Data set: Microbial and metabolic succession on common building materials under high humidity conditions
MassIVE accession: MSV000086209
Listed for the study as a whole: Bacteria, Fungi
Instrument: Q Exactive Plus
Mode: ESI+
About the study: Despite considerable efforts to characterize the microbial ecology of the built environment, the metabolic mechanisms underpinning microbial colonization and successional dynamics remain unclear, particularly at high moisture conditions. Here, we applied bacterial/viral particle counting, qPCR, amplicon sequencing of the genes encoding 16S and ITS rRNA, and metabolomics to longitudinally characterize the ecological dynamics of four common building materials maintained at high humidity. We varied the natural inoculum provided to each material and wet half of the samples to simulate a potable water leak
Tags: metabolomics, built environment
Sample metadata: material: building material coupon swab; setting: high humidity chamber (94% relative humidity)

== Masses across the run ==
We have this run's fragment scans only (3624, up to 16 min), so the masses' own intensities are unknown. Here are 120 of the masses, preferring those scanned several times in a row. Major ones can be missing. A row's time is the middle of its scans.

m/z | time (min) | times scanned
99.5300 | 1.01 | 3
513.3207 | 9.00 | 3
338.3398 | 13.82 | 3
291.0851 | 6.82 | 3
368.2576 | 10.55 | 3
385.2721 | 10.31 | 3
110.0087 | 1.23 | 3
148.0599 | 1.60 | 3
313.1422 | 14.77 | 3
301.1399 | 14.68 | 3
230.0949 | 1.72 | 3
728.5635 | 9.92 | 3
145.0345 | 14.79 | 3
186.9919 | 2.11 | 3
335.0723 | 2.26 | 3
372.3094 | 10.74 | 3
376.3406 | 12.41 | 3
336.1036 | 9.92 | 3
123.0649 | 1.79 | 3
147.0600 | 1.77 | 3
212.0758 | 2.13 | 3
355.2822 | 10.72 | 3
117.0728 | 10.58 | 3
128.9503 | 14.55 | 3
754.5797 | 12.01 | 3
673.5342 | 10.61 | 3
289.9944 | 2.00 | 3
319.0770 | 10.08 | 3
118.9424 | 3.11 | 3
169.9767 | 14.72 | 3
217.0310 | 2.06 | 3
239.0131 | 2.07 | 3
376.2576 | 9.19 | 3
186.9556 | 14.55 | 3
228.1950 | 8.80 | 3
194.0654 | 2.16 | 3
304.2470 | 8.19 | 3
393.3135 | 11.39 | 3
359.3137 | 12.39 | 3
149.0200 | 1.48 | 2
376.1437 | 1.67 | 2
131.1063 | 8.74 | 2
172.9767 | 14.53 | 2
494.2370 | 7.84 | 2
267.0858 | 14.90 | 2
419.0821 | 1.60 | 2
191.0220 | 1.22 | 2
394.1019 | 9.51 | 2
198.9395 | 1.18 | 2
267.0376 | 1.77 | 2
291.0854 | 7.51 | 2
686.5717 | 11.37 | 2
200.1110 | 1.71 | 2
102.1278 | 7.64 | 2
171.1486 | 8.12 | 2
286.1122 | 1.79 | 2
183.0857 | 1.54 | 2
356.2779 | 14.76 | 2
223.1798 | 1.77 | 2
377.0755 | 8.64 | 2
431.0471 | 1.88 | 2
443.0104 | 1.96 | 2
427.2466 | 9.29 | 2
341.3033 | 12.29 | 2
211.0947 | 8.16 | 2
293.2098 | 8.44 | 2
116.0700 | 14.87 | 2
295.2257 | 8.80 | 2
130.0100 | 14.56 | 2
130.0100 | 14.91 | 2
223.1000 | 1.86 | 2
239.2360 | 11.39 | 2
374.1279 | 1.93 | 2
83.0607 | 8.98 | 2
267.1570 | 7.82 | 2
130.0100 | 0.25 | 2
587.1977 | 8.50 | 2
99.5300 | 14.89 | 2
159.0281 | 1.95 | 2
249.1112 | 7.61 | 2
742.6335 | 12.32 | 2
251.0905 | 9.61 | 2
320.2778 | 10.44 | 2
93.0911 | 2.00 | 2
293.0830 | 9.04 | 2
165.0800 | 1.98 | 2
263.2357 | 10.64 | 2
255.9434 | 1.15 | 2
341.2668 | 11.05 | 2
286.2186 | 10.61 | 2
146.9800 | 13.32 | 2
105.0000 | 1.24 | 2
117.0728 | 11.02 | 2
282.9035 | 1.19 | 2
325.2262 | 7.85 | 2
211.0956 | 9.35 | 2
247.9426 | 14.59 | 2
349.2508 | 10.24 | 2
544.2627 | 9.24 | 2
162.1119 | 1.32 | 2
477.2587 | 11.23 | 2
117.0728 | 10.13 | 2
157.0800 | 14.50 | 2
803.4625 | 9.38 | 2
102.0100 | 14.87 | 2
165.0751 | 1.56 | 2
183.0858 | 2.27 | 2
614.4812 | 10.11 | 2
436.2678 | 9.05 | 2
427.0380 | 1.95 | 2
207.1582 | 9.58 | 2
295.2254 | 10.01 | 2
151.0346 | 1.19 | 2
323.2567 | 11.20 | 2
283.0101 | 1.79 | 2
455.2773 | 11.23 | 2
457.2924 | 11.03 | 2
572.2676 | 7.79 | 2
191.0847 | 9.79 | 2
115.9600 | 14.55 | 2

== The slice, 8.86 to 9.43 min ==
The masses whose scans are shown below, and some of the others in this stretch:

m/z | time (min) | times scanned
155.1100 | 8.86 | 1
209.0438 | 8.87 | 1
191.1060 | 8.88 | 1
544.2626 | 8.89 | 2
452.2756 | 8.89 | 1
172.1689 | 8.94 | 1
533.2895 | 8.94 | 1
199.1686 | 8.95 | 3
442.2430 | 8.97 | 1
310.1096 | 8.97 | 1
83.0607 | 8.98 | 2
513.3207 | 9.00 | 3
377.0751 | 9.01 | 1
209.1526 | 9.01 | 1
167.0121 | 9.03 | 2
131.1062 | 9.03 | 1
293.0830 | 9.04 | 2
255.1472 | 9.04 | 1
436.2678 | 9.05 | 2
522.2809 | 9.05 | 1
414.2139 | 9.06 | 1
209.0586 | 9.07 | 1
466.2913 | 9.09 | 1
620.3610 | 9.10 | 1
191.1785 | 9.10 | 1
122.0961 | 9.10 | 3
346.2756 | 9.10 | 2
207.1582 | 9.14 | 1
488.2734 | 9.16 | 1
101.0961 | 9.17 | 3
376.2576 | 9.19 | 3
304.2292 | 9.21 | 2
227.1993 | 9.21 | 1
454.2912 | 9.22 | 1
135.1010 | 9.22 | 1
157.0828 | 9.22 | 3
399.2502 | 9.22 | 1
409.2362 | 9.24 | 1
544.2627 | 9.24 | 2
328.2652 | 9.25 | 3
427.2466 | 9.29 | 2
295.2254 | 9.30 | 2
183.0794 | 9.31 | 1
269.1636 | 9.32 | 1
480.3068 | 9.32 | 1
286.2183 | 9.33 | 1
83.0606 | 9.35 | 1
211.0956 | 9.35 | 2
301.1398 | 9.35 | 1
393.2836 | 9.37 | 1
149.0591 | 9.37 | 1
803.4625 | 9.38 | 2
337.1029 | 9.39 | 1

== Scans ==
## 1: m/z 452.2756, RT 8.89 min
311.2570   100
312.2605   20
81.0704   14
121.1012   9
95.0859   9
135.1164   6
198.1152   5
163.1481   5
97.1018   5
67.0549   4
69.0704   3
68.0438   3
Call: LPE 16:1, C21H42NO7P, [M+H]+; lysophosphatidylethanolamine by its class-specific fragments. Double-bond position and branching are not determined.
Peak assignments:
  67.0549 C5H7+
  81.0704 C6H9+
  95.0859 C7H11+
  97.1018 C7H13+
  121.1012 C9H13+
  135.1164 C10H15+
  163.1481 C12H19+
  311.2570 C19H35O3+

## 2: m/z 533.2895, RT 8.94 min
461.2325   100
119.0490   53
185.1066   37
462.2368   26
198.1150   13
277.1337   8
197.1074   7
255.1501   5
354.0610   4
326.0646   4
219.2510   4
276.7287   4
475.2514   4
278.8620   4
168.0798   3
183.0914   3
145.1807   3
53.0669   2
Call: Candidate ion formulas, none certain: C34H37N4O2+, score 0.10. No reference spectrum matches.

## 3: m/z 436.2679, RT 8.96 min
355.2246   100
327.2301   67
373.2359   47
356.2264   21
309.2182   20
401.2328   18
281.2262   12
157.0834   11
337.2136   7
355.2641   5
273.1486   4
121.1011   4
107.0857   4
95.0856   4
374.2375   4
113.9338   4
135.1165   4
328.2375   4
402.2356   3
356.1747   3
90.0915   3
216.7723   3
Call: Ion C24H38NO6+, likely [M+NH4]+ of C24H34O6; structure open. (p = 0.94).
Peak assignments:
  107.0857 C8H11+
  121.1011 C9H13+
  273.1486 C17H21O3+
  281.2262 C21H29+
  327.2301 C22H31O2+
  355.2246 C23H31O3+
  373.2359 C23H33O4+ (loss of CH5NO2)
  401.2328 C24H33O5+ (loss of H2O + NH3)
Ranked candidates for C24H34O6 [M+NH4]+:
  CC(C)C1=CC23CCC4C(C)(C(=O)O)CCCC4(C)C2CC1C(C(=O)O)C3C(=O)O (36%)
  CC(C)C1=CC23CCC4C(C)(C(=O)O)CCCC4(C)C2CC1C(OC=O)C3C(=O)O (6%)
  CC(C)C12C=C3C(CC4C(C)(C(=O)O)CCCC4(C)C3CC1)C(C(=O)O)C2C(=O)O (4%)
  none of these (54%)

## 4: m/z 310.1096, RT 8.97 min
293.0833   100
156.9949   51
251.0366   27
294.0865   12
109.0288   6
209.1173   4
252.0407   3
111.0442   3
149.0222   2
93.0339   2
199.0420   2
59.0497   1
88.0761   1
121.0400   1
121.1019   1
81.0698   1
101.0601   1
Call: [M+NH4]+ of C15H16O4S; best candidate, uncertain: 4-((4-Isopropoxyphenyl)sulfonyl)phenol, CC(C)Oc1ccc(S(=O)(=O)c2ccc(O)cc2)cc1. (p = 0.60). Class: Benzene and substituted derivatives.
Peak assignments:
  109.0288 C6H5O2+
  156.9949 C6H5O3S+
  209.1173 C12H17O3+
  251.0366 C12H11O4S+ (loss of C3H9N)
  293.0833 C15H17O4S+ (loss of NH3)
Ranked candidates for C15H16O4S [M+NH4]+:
  4-((4-Isopropoxyphenyl)sulfonyl)phenol, CC(C)Oc1ccc(S(=O)(=O)c2ccc(O)cc2)cc1 (60%)
  none of these (40%)

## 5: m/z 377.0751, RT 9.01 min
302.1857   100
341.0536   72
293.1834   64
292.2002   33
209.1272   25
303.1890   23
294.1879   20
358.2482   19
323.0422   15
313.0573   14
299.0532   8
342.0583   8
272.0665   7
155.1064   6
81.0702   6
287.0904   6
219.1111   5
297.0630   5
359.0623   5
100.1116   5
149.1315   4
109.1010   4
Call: Fragments with one fitting formula: 155.1064 C9H15O2+, 81.0702 C6H9+. No formula scored well. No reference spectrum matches.

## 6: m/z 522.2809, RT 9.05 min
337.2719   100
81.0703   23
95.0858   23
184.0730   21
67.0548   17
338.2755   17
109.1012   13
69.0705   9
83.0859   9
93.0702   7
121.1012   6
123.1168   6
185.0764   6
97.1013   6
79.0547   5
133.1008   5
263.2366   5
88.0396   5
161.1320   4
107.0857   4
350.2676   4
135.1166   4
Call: Tentatively the lipid LPS 18:2 (C24H44NO9P, [M+H]+). (p = 0.52).
Peak assignments:
  67.0548 C5H7+
  69.0705 C5H9+
  79.0547 C6H7+
  81.0703 C6H9+
  83.0859 C6H11+
  88.0396 C3H6NO2+
  93.0702 C7H9+
  95.0858 C7H11+
  97.1013 C7H13+
  107.0857 C8H11+
  109.1012 C8H13+
  121.1012 C9H13+
  123.1168 C9H15+
  133.1008 C10H13+
  161.1320 C12H17+
  184.0730 C5H15NO4P+
  263.2366 C18H31O+
  337.2719 C21H37O3+

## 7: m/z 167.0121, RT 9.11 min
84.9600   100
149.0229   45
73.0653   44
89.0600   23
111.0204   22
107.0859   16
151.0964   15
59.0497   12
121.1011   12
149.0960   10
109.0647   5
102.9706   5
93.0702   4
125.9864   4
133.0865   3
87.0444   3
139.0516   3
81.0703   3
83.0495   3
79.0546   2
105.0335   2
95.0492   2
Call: Fragments with one fitting formula: 59.0497 C3H7O+. No formula scored well. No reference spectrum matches.

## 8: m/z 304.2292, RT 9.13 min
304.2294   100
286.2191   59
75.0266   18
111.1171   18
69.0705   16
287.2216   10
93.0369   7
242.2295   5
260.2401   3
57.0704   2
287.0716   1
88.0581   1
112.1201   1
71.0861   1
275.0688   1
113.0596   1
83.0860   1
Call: Mass differences fit H2O to 286.2191. Candidate ion formulas, none certain: C16H34NO2S+, score 0.63. Top candidate: [M+H]+ of C16H33NO2S. Assuming C16H34NO2S+: fragment formulas: 286.2191 C16H32NOS+, 260.2401 C15H34NS+, 111.1171 C8H15+, 93.0369 C3H9OS+, 75.0266 C3H7S+, 69.0705 C5H9+. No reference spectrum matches.

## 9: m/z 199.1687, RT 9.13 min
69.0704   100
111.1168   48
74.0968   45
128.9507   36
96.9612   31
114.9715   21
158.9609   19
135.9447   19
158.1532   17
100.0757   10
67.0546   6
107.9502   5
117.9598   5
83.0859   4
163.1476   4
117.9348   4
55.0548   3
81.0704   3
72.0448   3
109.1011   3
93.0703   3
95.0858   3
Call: The ion is C12H23O2+. Some main peaks are unassigned, so the spectrum may be mixed.

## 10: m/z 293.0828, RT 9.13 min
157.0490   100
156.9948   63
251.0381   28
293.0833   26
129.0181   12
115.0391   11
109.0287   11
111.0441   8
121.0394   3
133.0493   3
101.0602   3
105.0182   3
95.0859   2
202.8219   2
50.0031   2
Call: Appears at about the same time as scan 4, and the two masses fit one molecule, C15H16O4S, as [M+NH4]+ there and [M+H]+ here. Likely 4-((4-Isopropoxyphenyl)sulfonyl)phenol, CC(C)Oc1ccc(S(=O)(=O)c2ccc(O)cc2)cc1 (C15H16O4S, [M+H]+). (p = 0.87). Class: Benzene and substituted derivatives.
Peak assignments:
  109.0287 C6H5O2+
  111.0441 C6H7O2+
  115.0391 C5H7O3+
  129.0181 C5H5O4+
  156.9948 C6H5O3S+ (piece *S(=O)(=O)c1ccc(O)cc1)
  157.0490 C7H9O4+
  251.0381 C12H11O4S+ (loss of C3H6)
  293.0833 C15H17O4S+ (precursor)
Ranked candidates for C15H16O4S [M+H]+:
  4-((4-Isopropoxyphenyl)sulfonyl)phenol, CC(C)Oc1ccc(S(=O)(=O)c2ccc(O)cc2)cc1 (87%)
  none of these (13%)

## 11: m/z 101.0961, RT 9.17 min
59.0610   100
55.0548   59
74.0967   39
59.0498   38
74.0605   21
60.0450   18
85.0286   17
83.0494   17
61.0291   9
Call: Ion C6H13O+, likely [M+H]+ of C6H12O; structure open. Some main peaks are unassigned, so the spectrum may be mixed.

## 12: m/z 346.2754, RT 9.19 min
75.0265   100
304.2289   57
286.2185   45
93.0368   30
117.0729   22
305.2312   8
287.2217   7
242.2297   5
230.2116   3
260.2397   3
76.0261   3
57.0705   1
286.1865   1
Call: Mass differences fit C3H6 to 304.2289. Candidate ion formulas, none certain: C19H40NO2S+, score 0.12. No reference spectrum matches.

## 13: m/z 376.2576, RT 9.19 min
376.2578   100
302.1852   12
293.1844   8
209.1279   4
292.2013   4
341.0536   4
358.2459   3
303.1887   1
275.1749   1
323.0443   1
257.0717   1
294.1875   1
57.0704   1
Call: Likely CC(C)(C)C(=O)Nc1cc(NC(=O)C(C)(C)C)cc(NC(=O)C(C)(C)C)c1 (C21H33N3O3, [M+H]+). (p = 0.76). Class: Benzene and substituted derivatives.
Peak assignments:
  57.0704 C4H9+ (piece *C(C)(C)C)
  209.1279 C11H17N2O2+
  275.1749 C16H23N2O2+ (piece *c1cc(NC(=O)C(C)(C)C)cc(NC(=O)C(C)(C)C)c1)
  292.2013 C16H26N3O2+ (piece *Nc1cc(NC(=O)C(C)(C)C)cc(NC(=O)C(C)(C)C)c1)
  293.1844 C16H25N2O3+ (loss of C5H9N)
  302.1852 C17H24N3O2+ (loss of C4H10O)
  376.2578 C21H34N3O3+ (precursor)
Ranked candidates for C21H33N3O3 [M+H]+:
  CC(C)(C)C(=O)Nc1cc(NC(=O)C(C)(C)C)cc(NC(=O)C(C)(C)C)c1 (76%)
  none of these (24%)

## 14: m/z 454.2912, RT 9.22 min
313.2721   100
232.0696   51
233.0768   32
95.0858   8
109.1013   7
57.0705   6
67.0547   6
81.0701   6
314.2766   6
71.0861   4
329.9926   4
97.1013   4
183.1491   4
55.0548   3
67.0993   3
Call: LPE 16:0, C21H44NO7P, [M+H]+; lysophosphatidylethanolamine by its class-specific fragments.
Peak assignments:
  57.0705 C4H9+
  67.0547 C5H7+
  71.0861 C5H11+
  81.0701 C6H9+
  95.0858 C7H11+
  97.1013 C7H13+
  109.1013 C8H13+
  313.2721 C19H37O3+

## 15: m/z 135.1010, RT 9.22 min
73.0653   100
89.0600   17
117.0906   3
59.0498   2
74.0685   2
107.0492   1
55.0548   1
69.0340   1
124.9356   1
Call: Likely 2-(2-Ethoxyethoxy)ethanol, CCOCCOCCO (C6H14O3, [M+H]+). (p = 0.80). Class: Organooxygen compounds.
Peak assignments:
  73.0653 C4H9O+ (piece *CCOCC)
  89.0600 C4H9O2+ (loss of C2H6O)
Ranked candidates for C6H14O3 [M+H]+:
  2-(2-Ethoxyethoxy)ethanol, CCOCCOCCO (80%)
  none of these (20%)

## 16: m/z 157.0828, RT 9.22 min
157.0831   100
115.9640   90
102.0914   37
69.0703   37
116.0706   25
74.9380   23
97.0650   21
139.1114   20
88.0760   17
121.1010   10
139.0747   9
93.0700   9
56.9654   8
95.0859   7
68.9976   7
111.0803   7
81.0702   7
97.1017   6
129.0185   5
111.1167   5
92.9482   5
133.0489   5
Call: Tentative composition C6H14NaO3+. This ion alone may not settle the call. Some main peaks are unassigned, so the spectrum may be mixed.

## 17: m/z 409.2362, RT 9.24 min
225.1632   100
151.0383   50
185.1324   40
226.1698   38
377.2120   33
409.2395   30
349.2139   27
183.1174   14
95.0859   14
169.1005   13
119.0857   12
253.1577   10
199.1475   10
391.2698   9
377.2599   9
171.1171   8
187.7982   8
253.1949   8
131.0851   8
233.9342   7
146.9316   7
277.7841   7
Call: Tentative composition C26H33O4+. (p = 0.77).
Peak assignments:
  95.0859 C7H11+
  119.0857 C9H11+
  131.0851 C10H11+
  151.0383 C8H7O3+
  169.1005 C13H13+
  171.1171 C13H15+
  183.1174 C14H15+
  185.1324 C14H17+
  199.1475 C15H19+
  225.1632 C17H21+
  253.1577 C18H21O+
  253.1949 C19H25+
  377.2120 C25H29O3+ (loss of CH4O)
  409.2395 C26H33O4+ (precursor)

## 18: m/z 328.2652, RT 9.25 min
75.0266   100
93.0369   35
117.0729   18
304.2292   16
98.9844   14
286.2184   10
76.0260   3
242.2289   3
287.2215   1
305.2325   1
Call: Mass differences fit C3H6 to 286.2184. Candidate ion formulas, none certain: C19H38NOS+, score 0.43. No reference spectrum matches.

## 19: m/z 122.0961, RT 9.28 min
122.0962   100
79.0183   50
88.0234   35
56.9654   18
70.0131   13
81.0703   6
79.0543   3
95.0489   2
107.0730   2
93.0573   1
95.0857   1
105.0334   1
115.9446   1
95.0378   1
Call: The ion is C8H12N+. A better scan would help confirm this. Some main peaks are unassigned, so the spectrum may be mixed.

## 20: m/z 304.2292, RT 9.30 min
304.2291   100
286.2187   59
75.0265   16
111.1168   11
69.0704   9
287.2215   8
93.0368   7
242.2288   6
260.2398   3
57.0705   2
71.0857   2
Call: Mass differences fit H2O to 286.2187. Candidate ion formulas, none certain: C16H34NO2S+, score 0.55. Top candidate: [M+H]+ of C16H33NO2S. Assuming C16H34NO2S+: fragments: 286.2187 C16H32NOS+, 260.2398 C15H34NS+, 111.1168 C8H15+, 93.0368 C3H9OS+, 75.0265 C3H7S+, 69.0704 C5H9+. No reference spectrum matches.

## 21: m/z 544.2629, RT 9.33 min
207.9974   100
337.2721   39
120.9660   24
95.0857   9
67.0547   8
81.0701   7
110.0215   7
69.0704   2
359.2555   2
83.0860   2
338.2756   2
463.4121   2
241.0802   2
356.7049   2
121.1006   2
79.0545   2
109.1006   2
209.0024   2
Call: Probably LPS 18:2, C24H44NO9P, as [M+Na]+. (p = 0.78).
Peak assignments:
  67.0547 C5H7+
  81.0701 C6H9+
  95.0857 C7H11+
  110.0215 C3H5NNaO2+
  207.9974 C3H8NNaO6P+

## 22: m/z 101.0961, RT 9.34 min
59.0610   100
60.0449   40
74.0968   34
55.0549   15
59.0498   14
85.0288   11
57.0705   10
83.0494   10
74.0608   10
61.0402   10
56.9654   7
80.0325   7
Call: Tentative composition C6H13O+. Some main peaks are unassigned, so the spectrum may be mixed.

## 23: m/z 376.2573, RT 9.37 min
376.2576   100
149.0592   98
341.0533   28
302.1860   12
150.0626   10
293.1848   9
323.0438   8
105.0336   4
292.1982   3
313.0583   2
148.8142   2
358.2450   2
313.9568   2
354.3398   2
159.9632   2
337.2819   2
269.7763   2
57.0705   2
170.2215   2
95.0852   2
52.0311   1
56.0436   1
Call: [M+H]+ of C21H33N3O3; best candidate, uncertain: CC(C)(C)C(=O)Nc1cc(NC(=O)C(C)(C)C)cc(NC(=O)C(C)(C)C)c1. A better scan would help confirm this. (p = 0.52).
Peak assignments:
  149.0592 C9H9O2+
  293.1848 C16H25N2O3+ (loss of C5H9N)
  302.1860 C17H24N3O2+ (loss of C4H10O)
  376.2576 C21H34N3O3+ (precursor)
Ranked candidates for C21H33N3O3 [M+H]+:
  CC(C)(C)C(=O)Nc1cc(NC(=O)C(C)(C)C)cc(NC(=O)C(C)(C)C)c1 (52%)
  none of these (48%)

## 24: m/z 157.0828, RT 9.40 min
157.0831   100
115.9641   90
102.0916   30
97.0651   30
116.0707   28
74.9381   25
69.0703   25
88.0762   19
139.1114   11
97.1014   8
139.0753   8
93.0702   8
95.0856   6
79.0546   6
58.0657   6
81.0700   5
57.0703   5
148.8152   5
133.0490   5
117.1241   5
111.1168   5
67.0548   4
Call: Tentative composition C6H14NaO3+. This ion alone may not settle the call. Some main peaks are unassigned, so the spectrum may be mixed.

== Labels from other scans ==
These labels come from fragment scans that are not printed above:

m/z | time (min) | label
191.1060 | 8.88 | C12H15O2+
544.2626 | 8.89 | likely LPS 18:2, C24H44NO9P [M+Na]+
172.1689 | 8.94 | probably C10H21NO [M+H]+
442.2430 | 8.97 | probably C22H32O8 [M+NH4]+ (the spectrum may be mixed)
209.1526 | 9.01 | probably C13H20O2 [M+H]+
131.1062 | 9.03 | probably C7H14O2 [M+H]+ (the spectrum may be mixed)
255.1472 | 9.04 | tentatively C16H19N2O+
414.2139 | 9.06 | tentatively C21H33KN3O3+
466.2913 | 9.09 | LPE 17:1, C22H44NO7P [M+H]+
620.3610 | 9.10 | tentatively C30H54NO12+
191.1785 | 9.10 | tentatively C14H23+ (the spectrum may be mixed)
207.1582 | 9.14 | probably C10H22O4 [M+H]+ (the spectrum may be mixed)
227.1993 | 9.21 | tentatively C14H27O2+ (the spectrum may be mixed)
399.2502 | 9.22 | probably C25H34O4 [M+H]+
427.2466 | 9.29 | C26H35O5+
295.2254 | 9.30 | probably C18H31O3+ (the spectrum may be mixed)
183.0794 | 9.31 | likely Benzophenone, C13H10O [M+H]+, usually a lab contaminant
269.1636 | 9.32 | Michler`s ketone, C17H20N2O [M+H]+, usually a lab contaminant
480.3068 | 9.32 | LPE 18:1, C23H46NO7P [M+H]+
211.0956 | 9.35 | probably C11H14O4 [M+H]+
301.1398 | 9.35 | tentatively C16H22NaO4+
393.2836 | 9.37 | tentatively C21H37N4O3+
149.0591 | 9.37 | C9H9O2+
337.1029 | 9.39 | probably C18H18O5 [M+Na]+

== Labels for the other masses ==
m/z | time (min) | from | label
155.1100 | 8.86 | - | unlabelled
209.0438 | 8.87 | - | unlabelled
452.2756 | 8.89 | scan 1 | LPE 16:1, C21H42NO7P [M+H]+
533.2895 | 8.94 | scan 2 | unlabelled
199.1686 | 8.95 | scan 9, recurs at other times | probably C12H23O2+ (the spectrum may be mixed) (perhaps background, or a peak's tail)
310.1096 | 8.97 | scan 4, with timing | probably [M+NH4]+ of the molecule that gives 293.0830 (likely 4-((4-Isopropoxyphenyl)sulfonyl)phenol), usually a lab contaminant
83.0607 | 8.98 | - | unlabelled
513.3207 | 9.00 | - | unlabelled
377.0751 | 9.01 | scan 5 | unlabelled
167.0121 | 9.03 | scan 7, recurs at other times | unlabelled (perhaps background, or a peak's tail)
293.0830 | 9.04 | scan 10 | likely 4-((4-Isopropoxyphenyl)sulfonyl)phenol, C15H16O4S [M+H]+, usually a lab contaminant
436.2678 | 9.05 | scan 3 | probably C24H34O6 [M+NH4]+
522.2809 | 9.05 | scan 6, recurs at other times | tentatively LPS 18:2, C24H44NO9P [M+H]+ (perhaps background, or a peak's tail)
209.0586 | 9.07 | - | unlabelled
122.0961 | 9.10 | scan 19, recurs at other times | probably C8H12N+ (the spectrum may be mixed) (perhaps background, or a peak's tail)
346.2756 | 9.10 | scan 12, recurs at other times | unlabelled (perhaps background, or a peak's tail)
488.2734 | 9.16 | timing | probably [M+Na]+ of the molecule that gives 466.2913 (LPE 17:1)
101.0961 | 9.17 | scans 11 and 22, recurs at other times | probably C6H12O [M+H]+ (the spectrum may be mixed) (perhaps background, or a peak's tail)
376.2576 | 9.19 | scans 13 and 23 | likely CC(C)(C)C(=O)Nc1cc(NC(=O)C(C)(C)C)cc(NC(=O)C(C)(C)C)c1, C21H33N3O3 [M+H]+, usually a lab contaminant
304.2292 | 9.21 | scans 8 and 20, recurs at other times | unlabelled (perhaps background, or a peak's tail)
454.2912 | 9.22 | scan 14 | LPE 16:0, C21H44NO7P [M+H]+
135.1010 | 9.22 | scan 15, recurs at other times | likely 2-(2-Ethoxyethoxy)ethanol, C6H14O3 [M+H]+, usually a lab contaminant (perhaps background, or a peak's tail)
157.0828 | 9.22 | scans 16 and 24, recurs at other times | tentatively C6H14NaO3+ (the spectrum may be mixed) (perhaps background, or a peak's tail)
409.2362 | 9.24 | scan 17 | tentatively C26H33O4+
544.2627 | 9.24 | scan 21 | likely LPS 18:2, C24H44NO9P [M+Na]+
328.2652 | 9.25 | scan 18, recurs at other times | unlabelled (perhaps background, or a peak's tail)
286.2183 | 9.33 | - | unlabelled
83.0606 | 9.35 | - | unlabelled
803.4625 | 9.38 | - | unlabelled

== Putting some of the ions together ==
- At 9.04 min, 2 masses probably come from one molecule, likely 4-((4-Isopropoxyphenyl)sulfonyl)phenol (C15H16O4S), usually a lab contaminant: 293.0830 [M+H]+ and 310.1096 [M+NH4]+.
- At 9.09 min, 2 masses probably come from one molecule, LPE 17:1 (C22H44NO7P): 466.2913 [M+H]+ and 488.2734 [M+Na]+.